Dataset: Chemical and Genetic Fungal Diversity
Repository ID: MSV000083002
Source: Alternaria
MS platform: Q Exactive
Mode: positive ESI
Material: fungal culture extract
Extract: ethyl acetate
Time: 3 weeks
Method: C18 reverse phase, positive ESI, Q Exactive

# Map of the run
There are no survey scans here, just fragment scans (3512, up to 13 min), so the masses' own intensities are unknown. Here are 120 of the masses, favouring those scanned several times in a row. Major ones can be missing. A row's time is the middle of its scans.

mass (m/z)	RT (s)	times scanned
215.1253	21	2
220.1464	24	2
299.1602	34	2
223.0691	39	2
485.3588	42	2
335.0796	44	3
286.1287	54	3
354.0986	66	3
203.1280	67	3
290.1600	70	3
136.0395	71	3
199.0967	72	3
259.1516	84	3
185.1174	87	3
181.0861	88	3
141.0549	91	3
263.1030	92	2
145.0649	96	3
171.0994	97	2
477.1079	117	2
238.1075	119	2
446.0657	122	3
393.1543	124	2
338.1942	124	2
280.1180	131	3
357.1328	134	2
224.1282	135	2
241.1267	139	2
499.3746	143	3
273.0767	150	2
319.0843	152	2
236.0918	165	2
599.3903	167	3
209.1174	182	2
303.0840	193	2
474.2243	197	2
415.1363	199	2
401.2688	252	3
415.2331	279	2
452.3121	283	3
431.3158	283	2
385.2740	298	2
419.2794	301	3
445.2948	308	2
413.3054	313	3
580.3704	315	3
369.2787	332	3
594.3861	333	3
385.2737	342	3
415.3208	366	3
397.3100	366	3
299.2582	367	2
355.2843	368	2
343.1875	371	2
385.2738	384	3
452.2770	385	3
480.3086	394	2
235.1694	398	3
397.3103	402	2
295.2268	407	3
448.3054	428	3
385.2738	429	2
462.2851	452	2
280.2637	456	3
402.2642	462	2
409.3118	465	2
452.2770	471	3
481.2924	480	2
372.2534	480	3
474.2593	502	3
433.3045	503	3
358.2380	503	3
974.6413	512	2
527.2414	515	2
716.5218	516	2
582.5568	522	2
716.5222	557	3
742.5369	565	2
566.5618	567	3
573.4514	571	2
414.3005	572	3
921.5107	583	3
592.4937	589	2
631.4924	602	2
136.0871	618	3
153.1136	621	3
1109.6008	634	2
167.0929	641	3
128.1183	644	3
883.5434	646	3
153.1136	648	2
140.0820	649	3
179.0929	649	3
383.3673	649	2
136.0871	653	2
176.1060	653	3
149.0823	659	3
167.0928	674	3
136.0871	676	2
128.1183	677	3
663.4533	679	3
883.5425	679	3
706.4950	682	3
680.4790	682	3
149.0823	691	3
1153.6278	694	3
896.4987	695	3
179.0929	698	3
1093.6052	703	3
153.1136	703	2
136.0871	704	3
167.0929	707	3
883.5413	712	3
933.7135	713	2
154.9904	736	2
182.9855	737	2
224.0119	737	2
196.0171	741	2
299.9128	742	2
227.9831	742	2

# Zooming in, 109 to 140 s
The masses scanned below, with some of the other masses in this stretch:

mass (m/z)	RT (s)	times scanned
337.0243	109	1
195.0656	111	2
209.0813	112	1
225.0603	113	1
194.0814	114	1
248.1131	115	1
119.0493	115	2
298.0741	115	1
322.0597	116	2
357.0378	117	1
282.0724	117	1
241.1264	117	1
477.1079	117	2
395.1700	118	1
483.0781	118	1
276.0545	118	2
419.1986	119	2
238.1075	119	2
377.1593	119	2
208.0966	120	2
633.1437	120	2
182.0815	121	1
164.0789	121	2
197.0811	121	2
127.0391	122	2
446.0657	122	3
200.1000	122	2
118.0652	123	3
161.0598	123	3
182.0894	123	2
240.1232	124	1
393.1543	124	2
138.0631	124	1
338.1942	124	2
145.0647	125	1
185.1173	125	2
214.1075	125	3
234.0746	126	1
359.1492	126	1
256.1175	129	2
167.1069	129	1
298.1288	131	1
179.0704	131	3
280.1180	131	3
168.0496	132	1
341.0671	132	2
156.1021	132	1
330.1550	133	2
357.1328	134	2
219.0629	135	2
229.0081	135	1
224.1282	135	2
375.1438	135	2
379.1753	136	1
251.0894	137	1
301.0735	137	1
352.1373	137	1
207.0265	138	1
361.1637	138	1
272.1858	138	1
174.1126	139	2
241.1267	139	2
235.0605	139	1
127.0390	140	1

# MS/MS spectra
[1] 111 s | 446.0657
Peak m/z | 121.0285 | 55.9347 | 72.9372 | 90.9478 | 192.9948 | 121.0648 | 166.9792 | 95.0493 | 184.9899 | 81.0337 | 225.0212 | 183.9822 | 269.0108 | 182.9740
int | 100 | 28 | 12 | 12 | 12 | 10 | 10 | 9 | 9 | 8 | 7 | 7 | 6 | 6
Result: Low-mass fragments fit 121.0648 C8H9O+, 95.0493 C6H7O+, 81.0337 C5H5O+. Tentative formulas, best first: C19H16N3O8S+ 0.35. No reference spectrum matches.

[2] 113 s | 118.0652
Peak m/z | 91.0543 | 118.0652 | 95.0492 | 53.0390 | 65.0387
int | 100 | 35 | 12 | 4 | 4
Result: Ion formula C8H8N+; adduct and structure open. Estimated probability 1.00.
Peak formulas, by exact mass: m/z 53.0390 C4H5+ (C4H3N lost); m/z 65.0387 C5H5+ (C3H3N lost); m/z 91.0543 C7H7+ (HCN lost); m/z 118.0652 precursor

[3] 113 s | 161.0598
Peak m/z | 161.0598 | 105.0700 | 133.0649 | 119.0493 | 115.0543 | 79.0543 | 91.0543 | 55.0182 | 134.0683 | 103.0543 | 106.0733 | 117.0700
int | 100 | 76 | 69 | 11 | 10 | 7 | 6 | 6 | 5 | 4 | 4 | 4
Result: Ion formula C10H9O2+; adduct and structure open. Estimated probability 1.00.
Peak formulas, by exact mass: m/z 55.0182 C3H3O+; m/z 79.0543 C6H7+ (C4H2O2 lost); m/z 91.0543 C7H7+ (C3H2O2 lost); m/z 103.0543 C8H7+ (C2H2O2 lost); m/z 105.0700 C8H9+ (C2O2 lost); m/z 115.0543 C9H7+ (CH2O2 lost); m/z 117.0700 C9H9+ (CO2 lost); m/z 119.0493 C8H7O+ (C2H2O lost); m/z 133.0649 C9H9O+ (CO lost); m/z 161.0598 precursor

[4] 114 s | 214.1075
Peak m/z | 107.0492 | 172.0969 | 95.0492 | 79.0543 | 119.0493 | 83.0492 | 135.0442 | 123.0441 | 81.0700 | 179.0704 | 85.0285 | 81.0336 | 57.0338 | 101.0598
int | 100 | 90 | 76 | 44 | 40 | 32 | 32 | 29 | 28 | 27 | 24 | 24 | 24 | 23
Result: Ion formula C10H16NO4+; adduct and structure open. Estimated probability 1.00.
Peak formulas, by exact mass: m/z 57.0338 C3H5O+; m/z 79.0543 C6H7+; m/z 81.0336 C5H5O+; m/z 81.0700 C6H9+; m/z 83.0492 C5H7O+; m/z 85.0285 C4H5O2+; m/z 95.0492 C6H7O+; m/z 101.0598 C5H9O2+; m/z 107.0492 C7H7O+; m/z 119.0493 C8H7O+; m/z 123.0441 C7H7O2+ (C3H9NO2 lost); m/z 135.0442 C8H7O2+; m/z 172.0969 C8H14NO3+ (C2H2O lost); m/z 179.0704 C10H11O3+ (H2O + NH3 lost)

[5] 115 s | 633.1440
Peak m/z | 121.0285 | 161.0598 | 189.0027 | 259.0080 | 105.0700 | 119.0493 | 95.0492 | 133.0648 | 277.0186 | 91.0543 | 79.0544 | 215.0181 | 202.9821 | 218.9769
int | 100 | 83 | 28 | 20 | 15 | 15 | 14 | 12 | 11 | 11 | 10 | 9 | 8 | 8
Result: Tentative formulas, best first: C29H29O16+ 0.53; C22H34O19P+ 0.12. If right, neutral C29H28O16, [M+H]+. If C29H29O16+: assigned ions: 277.0186 C9H9O10+, 259.0080 C9H7O9+, 215.0181 C8H7O7+, 189.0027 C6H5O7+, 161.0598 C10H9O2+, 133.0648 C9H9O+, 121.0285 C7H5O2+, 119.0493 C8H7O+, 105.0700 C8H9+, 95.0492 C6H7O+, 91.0543 C7H7+, 79.0544 C6H7+. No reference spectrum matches.

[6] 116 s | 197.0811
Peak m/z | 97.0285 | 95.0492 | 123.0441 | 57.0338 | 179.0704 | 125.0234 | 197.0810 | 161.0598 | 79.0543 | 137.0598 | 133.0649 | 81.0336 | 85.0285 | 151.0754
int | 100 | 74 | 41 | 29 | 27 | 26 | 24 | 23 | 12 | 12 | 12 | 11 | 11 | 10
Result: Ion formula C10H13O4+; adduct and structure open. Estimated probability 1.00.
Peak formulas, by exact mass: m/z 57.0338 C3H5O+; m/z 79.0543 C6H7+; m/z 81.0336 C5H5O+; m/z 85.0285 C4H5O2+; m/z 95.0492 C6H7O+; m/z 97.0285 C5H5O2+; m/z 123.0441 C7H7O2+ (C3H6O2 lost); m/z 125.0234 C6H5O3+ (C4H8O lost); m/z 133.0649 C9H9O+ (CH2O2 + H2O lost); m/z 137.0598 C8H9O2+ (C2H4O2 lost); m/z 151.0754 C9H11O2+ (CH2O2 lost); m/z 161.0598 C10H9O2+ (2 H2O lost); m/z 179.0704 C10H11O3+ (H2O lost); m/z 197.0810 precursor

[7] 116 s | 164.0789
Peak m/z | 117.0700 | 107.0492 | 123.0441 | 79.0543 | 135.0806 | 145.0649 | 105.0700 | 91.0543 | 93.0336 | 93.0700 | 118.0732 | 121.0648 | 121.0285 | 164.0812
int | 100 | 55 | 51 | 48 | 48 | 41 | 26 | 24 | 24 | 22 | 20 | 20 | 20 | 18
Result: Formula: undetermined. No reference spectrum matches.

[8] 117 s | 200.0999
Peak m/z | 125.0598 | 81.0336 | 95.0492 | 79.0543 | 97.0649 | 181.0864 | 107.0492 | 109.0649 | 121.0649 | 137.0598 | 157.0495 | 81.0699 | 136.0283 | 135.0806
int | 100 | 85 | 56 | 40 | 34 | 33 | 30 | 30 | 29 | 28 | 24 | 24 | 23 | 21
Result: Best ion formula, uncertain: C10H15O4+. The selected precursor is its M+1 isotope peak. Estimated probability 0.72.

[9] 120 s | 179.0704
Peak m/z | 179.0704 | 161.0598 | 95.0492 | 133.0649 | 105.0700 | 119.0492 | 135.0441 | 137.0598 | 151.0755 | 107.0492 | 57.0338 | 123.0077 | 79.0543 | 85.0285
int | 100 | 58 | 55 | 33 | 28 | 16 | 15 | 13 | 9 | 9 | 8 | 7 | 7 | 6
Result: Ion formula C10H11O3+; adduct and structure open. Estimated probability 1.00.
Peak formulas, by exact mass: m/z 57.0338 C3H5O+; m/z 79.0543 C6H7+; m/z 85.0285 C4H5O2+ (C6H6O lost); m/z 95.0492 C6H7O+ (C4H4O2 lost); m/z 105.0700 C8H9+ (C2H2O3 lost); m/z 107.0492 C7H7O+ (C3H4O2 lost); m/z 119.0492 C8H7O+ (C2H4O2 lost); m/z 133.0649 C9H9O+ (CH2O2 lost); m/z 135.0441 C8H7O2+ (C2H4O lost); m/z 137.0598 C8H9O2+ (C2H2O lost); m/z 151.0755 C9H11O2+ (CO lost); m/z 161.0598 C10H9O2+ (H2O lost); m/z 179.0704 precursor

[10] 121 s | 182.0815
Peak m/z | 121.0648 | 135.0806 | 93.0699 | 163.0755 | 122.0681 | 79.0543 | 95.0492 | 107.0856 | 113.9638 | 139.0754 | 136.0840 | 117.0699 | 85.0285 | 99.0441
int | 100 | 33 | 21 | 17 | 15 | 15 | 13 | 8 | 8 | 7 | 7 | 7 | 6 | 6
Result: Ion formula C9H12NO3+; adduct and structure open. Estimated probability 0.99.
Peak formulas, by exact mass: m/z 79.0543 C6H7+; m/z 85.0285 C4H5O2+ (C5H7NO lost); m/z 93.0699 C7H9+ (C2H3NO3 lost); m/z 95.0492 C6H7O+ (C3H5NO2 lost); m/z 99.0441 C5H7O2+ (C4H5NO lost); m/z 107.0856 C8H11+ (CHNO3 lost); m/z 121.0648 C8H9O+ (CH3NO2 lost); m/z 139.0754 C8H11O2+ (HNCO lost)

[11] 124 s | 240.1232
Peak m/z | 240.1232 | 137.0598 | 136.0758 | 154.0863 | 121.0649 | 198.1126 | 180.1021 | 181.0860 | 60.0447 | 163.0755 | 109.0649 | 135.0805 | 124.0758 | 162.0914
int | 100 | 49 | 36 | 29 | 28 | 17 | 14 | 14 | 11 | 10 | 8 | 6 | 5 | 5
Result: Ion formula C12H18NO4+; adduct and structure open. Estimated probability 0.94.
Peak formulas, by exact mass: m/z 60.0447 C2H6NO+; m/z 109.0649 C7H9O+; m/z 121.0649 C8H9O+; m/z 124.0758 C7H10NO+; m/z 135.0805 C9H11O+; m/z 136.0758 C8H10NO+; m/z 137.0598 C8H9O2+; m/z 154.0863 C8H12NO2+ (C4H6O2 lost); m/z 162.0914 C10H12NO+ (C2H6O3 lost); m/z 163.0755 C10H11O2+ (C2H7NO2 lost); m/z 180.1021 C10H14NO2+ (C2H4O2 lost); m/z 181.0860 C10H13O3+ (C2H5NO lost); m/z 198.1126 C10H16NO3+ (C2H2O lost); m/z 240.1232 precursor

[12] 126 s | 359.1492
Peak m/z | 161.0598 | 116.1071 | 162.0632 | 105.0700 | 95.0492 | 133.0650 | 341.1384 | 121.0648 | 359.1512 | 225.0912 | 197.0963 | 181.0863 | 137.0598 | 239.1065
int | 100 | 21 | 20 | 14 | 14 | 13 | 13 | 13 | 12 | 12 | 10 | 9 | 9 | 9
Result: Best ion formula, uncertain: C20H23O6+. Estimated probability 0.76.
Peak formulas, by exact mass: m/z 95.0492 C6H7O+; m/z 105.0700 C8H9+; m/z 121.0648 C8H9O+; m/z 133.0650 C9H9O+; m/z 137.0598 C8H9O2+; m/z 161.0598 C10H9O2+; m/z 181.0863 C10H13O3+; m/z 197.0963 C14H13O+; m/z 225.0912 C15H13O2+; m/z 239.1065 C16H15O2+; m/z 341.1384 C20H21O5+ (H2O lost); m/z 359.1512 precursor

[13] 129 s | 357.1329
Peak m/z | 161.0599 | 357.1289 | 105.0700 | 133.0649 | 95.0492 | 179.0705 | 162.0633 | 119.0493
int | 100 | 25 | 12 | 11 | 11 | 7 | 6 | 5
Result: Ion formula C20H21O6+; adduct and structure open. Estimated probability 1.00.
Peak formulas, by exact mass: m/z 95.0492 C6H7O+; m/z 105.0700 C8H9+; m/z 119.0493 C8H7O+; m/z 133.0649 C9H9O+; m/z 161.0599 C10H9O2+; m/z 179.0705 C10H11O3+

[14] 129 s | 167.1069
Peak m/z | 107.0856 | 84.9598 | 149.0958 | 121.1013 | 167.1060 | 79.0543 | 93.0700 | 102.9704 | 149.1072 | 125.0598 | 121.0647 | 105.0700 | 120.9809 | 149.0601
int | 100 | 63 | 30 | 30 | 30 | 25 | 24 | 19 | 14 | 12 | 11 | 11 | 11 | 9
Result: Ion formula C10H15O2+; adduct and structure open. Estimated probability 1.00.
Peak formulas, by exact mass: m/z 79.0543 C6H7+ (C4H8O2 lost); m/z 93.0700 C7H9+ (C3H6O2 lost); m/z 105.0700 C8H9+ (C2H6O2 lost); m/z 107.0856 C8H11+ (C2H4O2 lost); m/z 121.0647 C8H9O+ (C2H6O lost); m/z 121.1013 C9H13+ (CH2O2 lost); m/z 125.0598 C7H9O2+ (C3H6 lost); m/z 149.0958 C10H13O+ (H2O lost); m/z 167.1060 precursor

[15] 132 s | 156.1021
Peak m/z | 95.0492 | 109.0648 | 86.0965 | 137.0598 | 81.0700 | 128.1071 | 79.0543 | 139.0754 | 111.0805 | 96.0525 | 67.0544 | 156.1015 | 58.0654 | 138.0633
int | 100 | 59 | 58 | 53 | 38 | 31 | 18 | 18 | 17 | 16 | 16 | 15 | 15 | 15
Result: Ion formula C8H14NO2+; adduct and structure open. Estimated probability 1.00.
Peak formulas, by exact mass: m/z 67.0544 C5H7+ (C3H7NO2 lost); m/z 79.0543 C6H7+ (C2H7NO2 lost); m/z 81.0700 C6H9+ (C2H5NO2 lost); m/z 95.0492 C6H7O+ (C2H7NO lost); m/z 109.0648 C7H9O+ (CH5NO lost); m/z 111.0805 C7H11O+ (CH3NO lost); m/z 139.0754 C8H11O2+ (NH3 lost); m/z 156.1015 precursor

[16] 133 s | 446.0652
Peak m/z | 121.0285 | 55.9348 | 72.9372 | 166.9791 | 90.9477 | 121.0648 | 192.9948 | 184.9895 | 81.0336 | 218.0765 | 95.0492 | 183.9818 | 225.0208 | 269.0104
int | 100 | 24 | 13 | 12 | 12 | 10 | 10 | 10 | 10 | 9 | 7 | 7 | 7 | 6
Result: Tentative formulas, best first: C19H16N3O8S+ 0.70. If right, neutral C19H15N3O8S, [M+H]+. If C19H16N3O8S+: fragments: 192.9948 C9H5O3S+, 184.9895 C7H5O4S+, 121.0648 C8H9O+, 121.0285 C7H5O2+, 95.0492 C6H7O+, 81.0336 C5H5O+. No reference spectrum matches.

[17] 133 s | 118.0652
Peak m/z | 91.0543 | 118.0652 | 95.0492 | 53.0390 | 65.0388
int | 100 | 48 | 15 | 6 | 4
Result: Ion formula C8H8N+; adduct and structure open. Estimated probability 1.00.
Peak formulas, by exact mass: m/z 53.0390 C4H5+ (C4H3N lost); m/z 65.0388 C5H5+ (C3H3N lost); m/z 91.0543 C7H7+ (HCN lost); m/z 118.0652 precursor

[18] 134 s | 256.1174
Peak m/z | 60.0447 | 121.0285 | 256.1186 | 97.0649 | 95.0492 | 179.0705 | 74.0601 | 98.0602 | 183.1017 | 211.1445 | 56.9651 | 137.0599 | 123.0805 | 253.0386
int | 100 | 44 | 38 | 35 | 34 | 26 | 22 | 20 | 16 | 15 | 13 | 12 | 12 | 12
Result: Best ion formula, uncertain: C12H18NO5+. Estimated probability 0.81.
Peak formulas, by exact mass: m/z 60.0447 C2H6NO+; m/z 74.0601 C3H8NO+; m/z 95.0492 C6H7O+; m/z 97.0649 C6H9O+; m/z 98.0602 C5H8NO+; m/z 121.0285 C7H5O2+; m/z 123.0805 C8H11O+; m/z 137.0599 C8H9O2+; m/z 179.0705 C10H11O3+ (C2H7NO2 lost); m/z 183.1017 C10H15O3+ (C2H3NO2 lost); m/z 256.1186 precursor

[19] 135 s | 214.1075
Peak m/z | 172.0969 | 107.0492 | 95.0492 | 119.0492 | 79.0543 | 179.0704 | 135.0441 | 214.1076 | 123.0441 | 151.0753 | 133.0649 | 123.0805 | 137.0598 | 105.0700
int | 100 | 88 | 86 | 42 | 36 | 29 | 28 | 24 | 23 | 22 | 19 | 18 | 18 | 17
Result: Ion formula C10H16NO4+; adduct and structure open. Estimated probability 1.00.
Peak formulas, by exact mass: m/z 79.0543 C6H7+; m/z 95.0492 C6H7O+; m/z 105.0700 C8H9+; m/z 107.0492 C7H7O+; m/z 119.0492 C8H7O+; m/z 123.0441 C7H7O2+ (C3H9NO2 lost); m/z 123.0805 C8H11O+ (C2H5NO3 lost); m/z 133.0649 C9H9O+; m/z 135.0441 C8H7O2+; m/z 137.0598 C8H9O2+ (C2H7NO2 lost); m/z 151.0753 C9H11O2+ (CH5NO2 lost); m/z 172.0969 C8H14NO3+ (C2H2O lost); m/z 179.0704 C10H11O3+ (H2O + NH3 lost); m/z 214.1076 precursor

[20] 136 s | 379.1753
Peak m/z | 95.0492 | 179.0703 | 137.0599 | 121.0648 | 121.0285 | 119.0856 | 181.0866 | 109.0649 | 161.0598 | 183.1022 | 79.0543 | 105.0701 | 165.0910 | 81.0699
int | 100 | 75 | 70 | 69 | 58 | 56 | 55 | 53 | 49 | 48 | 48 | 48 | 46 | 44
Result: C20H27O7+; most likely C20H26O7 as [M+H]+. No structure assigned. Estimated probability 0.91.
Possible structures for C20H26O7 [M+H]+ (probability): 0.12 CC(=O)CC1CCCC=CC(=O)OC(CC(C)=O)CCC(=O)C=CC(=O)O1 (in silico); 0.03 CC=CC1CCC(O)C=CC(=O)OC(CC(C)=O)CCC(=O)C=CC(=O)O1 (in silico); 0.85 other
Peak formulas, by exact mass: m/z 79.0543 C6H7+; m/z 81.0699 C6H9+; m/z 95.0492 C6H7O+; m/z 105.0701 C8H9+; m/z 109.0649 C7H9O+; m/z 119.0856 C9H11+; m/z 121.0285 C7H5O2+; m/z 121.0648 C8H9O+; m/z 137.0599 C8H9O2+; m/z 161.0598 C10H9O2+; m/z 165.0910 C10H13O2+; m/z 179.0703 C10H11O3+; m/z 181.0866 C10H13O3+; m/z 183.1022 C10H15O3+

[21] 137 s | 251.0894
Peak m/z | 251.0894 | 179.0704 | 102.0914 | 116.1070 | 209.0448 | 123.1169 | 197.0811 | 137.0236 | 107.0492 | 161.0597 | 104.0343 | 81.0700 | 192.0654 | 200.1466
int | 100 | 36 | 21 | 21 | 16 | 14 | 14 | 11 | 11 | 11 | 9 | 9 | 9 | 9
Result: C11H16NaO5+; most likely C11H16O5 as [M+Na]+. No structure assigned. This scan alone may not settle the call. Estimated probability 0.84.
Peak formulas, by exact mass: m/z 81.0700 C6H9+; m/z 107.0492 C7H7O+; m/z 123.1169 C9H15+; m/z 137.0236 C7H5O3+; m/z 161.0597 C10H9O2+; m/z 179.0704 C10H11O3+; m/z 197.0811 C10H13O4+ (CH3NaO lost); m/z 251.0894 precursor

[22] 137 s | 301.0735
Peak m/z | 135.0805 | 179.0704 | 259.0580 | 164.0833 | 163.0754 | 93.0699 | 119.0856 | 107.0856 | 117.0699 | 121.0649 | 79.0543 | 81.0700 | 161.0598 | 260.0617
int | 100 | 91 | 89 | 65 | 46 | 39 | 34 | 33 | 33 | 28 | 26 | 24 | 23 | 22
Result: Low-mass fragments fit 135.0805 C9H11O+, 121.0649 C8H9O+, 119.0856 C9H11+, 117.0699 C9H9+, 107.0856 C8H11+, 93.0699 C7H9+, 81.0700 C6H9+, 79.0543 C6H7+. Formula: undetermined. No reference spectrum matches.

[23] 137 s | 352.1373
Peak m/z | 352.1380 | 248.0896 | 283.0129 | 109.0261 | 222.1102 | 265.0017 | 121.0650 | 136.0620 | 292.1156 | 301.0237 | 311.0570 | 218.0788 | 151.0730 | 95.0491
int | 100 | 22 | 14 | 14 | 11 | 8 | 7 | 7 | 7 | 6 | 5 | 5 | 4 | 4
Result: Neutral losses: C2H4O2 to 292.1156. Low-mass fragments fit 136.0620 C5H6N5+, 121.0650 C8H9O+, 95.0491 C6H7O+. Possible markers: 136.0620 (protonated adenine). Formula: undetermined. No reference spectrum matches.

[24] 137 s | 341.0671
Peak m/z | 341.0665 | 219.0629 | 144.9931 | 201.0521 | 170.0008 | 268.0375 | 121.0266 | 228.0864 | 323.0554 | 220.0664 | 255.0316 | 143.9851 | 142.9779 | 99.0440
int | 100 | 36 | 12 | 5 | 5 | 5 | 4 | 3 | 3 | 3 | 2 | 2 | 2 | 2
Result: C13H18NaO7S+; most likely C13H18O7S as [M+Na]+. No structure assigned. Estimated probability 0.91.
Peak formulas, by exact mass: m/z 99.0440 C5H7O2+; m/z 121.0266 C5H6NaO2+; m/z 142.9779 C3H4NaO3S+; m/z 144.9931 C3H6NaO3S+; m/z 201.0521 C10H10NaO3+; m/z 219.0629 C10H12NaO4+; m/z 255.0316 C11H11O5S+; m/z 268.0375 C10H13NaO5S+•; m/z 323.0554 C13H16NaO6S+ (H2O lost); m/z 341.0665 precursor

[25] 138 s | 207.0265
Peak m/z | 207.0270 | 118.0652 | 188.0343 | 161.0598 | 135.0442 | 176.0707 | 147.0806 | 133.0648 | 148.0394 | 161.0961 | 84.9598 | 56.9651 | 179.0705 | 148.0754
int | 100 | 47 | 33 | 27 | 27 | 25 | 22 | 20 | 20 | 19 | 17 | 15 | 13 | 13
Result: Formula: undetermined. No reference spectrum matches.

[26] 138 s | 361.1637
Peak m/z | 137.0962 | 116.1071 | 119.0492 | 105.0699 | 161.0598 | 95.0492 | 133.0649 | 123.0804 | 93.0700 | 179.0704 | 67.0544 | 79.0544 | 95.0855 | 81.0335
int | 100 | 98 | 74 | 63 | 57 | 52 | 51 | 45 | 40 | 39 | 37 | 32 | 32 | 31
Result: Appears at about the same time as scan 20, and the two masses fit one molecule, C20H26O7, as [M+H]+ there and [M+H-H2O]+ here. Without that clue: Tentative formulas, best first: C12H29N2O8S+ 0.53. If C12H29N2O8S+: fragment formulas: 179.0704 C10H11O3+, 161.0598 C10H9O2+, 137.0962 C9H13O+, 133.0649 C9H9O+, 123.0804 C8H11O+, 119.0492 C8H7O+, 116.1071 C6H14NO+, 105.0699 C8H9+, 95.0855 C7H11+, 95.0492 C6H7O+, 93.0700 C7H9+, 81.0335 C5H5O+, 79.0544 C6H7+, 67.0544 C5H7+. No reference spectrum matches.

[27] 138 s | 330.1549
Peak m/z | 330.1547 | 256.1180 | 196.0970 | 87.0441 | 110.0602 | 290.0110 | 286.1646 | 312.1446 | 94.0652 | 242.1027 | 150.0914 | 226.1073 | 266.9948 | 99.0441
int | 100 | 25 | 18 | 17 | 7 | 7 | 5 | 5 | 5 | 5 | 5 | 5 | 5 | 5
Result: Ion formula C15H24NO7+; adduct and structure open. Estimated probability 0.98.
Peak formulas, by exact mass: m/z 87.0441 C4H7O2+; m/z 94.0652 C6H8N+; m/z 99.0441 C5H7O2+; m/z 110.0602 C6H8NO+; m/z 150.0914 C9H12NO+; m/z 196.0970 C10H14NO3+; m/z 226.1073 C11H16NO4+; m/z 242.1027 C11H16NO5+ (C4H8O2 lost); m/z 256.1180 C12H18NO5+ (C3H6O2 lost); m/z 286.1646 C14H24NO5+ (CO2 lost); m/z 312.1446 C15H22NO6+ (H2O lost); m/z 330.1547 precursor

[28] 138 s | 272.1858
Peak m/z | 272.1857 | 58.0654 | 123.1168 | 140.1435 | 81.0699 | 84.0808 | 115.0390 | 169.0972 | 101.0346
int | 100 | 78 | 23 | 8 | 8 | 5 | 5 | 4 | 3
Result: C14H26NO4+; most likely C14H25NO4 as [M+H]+. No structure assigned. Estimated probability 0.96. Class: Fatty Acyls.
Possible structures for C14H25NO4 [M+H]+ (probability): 0.25 COC(=O)CCC(=O)OC1CC(C)(C)NC(C)(C)C1; 0.23 CC1(C)CC(OC(=O)CCCC(=O)O)CC(C)(C)N1; 0.04 CC(CC(=O)OC1CC(C)(C)NC(C)(C)C1)C(=O)O; 0.48 other
Peak formulas, by exact mass: m/z 58.0654 C3H8N+; m/z 81.0699 C6H9+; m/z 84.0808 C5H10N+; m/z 115.0390 C5H7O3+; m/z 123.1168 C9H15+; m/z 140.1435 C9H18N+; m/z 272.1857 precursor

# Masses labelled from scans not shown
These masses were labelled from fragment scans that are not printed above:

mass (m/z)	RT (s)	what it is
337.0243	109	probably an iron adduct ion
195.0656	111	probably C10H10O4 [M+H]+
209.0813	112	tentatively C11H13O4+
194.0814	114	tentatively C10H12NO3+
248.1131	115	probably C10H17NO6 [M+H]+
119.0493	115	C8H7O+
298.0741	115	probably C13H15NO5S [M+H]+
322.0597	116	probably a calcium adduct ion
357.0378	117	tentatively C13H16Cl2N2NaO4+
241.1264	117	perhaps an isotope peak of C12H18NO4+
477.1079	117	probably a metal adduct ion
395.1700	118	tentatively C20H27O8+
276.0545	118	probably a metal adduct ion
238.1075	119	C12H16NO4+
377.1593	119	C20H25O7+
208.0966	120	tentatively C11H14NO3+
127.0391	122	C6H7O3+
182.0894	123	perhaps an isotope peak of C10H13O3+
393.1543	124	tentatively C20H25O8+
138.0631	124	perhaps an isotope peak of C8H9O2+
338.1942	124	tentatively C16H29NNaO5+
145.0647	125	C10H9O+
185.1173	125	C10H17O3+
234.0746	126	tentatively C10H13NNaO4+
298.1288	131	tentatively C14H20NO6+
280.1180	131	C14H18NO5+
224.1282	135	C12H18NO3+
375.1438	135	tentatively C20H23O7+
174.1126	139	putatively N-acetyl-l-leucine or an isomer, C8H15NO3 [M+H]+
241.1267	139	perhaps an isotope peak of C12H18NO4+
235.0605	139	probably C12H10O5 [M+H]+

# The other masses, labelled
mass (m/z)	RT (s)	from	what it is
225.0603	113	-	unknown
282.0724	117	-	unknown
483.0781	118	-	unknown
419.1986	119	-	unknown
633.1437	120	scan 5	unknown
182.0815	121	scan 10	C9H12NO3+
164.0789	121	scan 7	unknown
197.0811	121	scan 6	C10H13O4+
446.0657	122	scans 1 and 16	unknown
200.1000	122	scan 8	perhaps an isotope peak of C10H15O4+
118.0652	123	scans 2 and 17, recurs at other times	C8H8N+ (perhaps background, or a peak's tail)
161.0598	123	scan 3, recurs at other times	C10H9O2+ (perhaps background, or a peak's tail)
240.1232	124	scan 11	C12H18NO4+
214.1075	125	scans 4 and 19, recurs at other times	C10H16NO4+ (perhaps background, or a peak's tail)
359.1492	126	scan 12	tentatively C20H23O6+
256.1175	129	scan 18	tentatively C12H18NO5+
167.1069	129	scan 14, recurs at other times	C10H15O2+ (perhaps background, or a peak's tail)
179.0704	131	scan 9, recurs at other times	C10H11O3+ (perhaps background, or a peak's tail)
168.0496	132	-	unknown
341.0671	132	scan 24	probably C13H18O7S [M+Na]+
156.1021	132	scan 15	C8H14NO2+
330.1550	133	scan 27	C15H24NO7+
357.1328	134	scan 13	C20H21O6+
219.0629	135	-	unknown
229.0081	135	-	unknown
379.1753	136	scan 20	probably C20H26O7 [M+H]+
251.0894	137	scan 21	probably C11H16O5 [M+Na]+
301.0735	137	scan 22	unknown
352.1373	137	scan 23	unknown
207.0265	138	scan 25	unknown
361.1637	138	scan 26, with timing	probably [M+H-H2O]+ of the molecule that gives 379.1753 (C20H26O7)
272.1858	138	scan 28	probably C14H25NO4 [M+H]+
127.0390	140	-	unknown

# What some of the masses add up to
- At 136 s, 2 masses probably come from one molecule, C20H26O7: 379.1753 [M+H]+ and 361.1637 [M+H-H2O]+.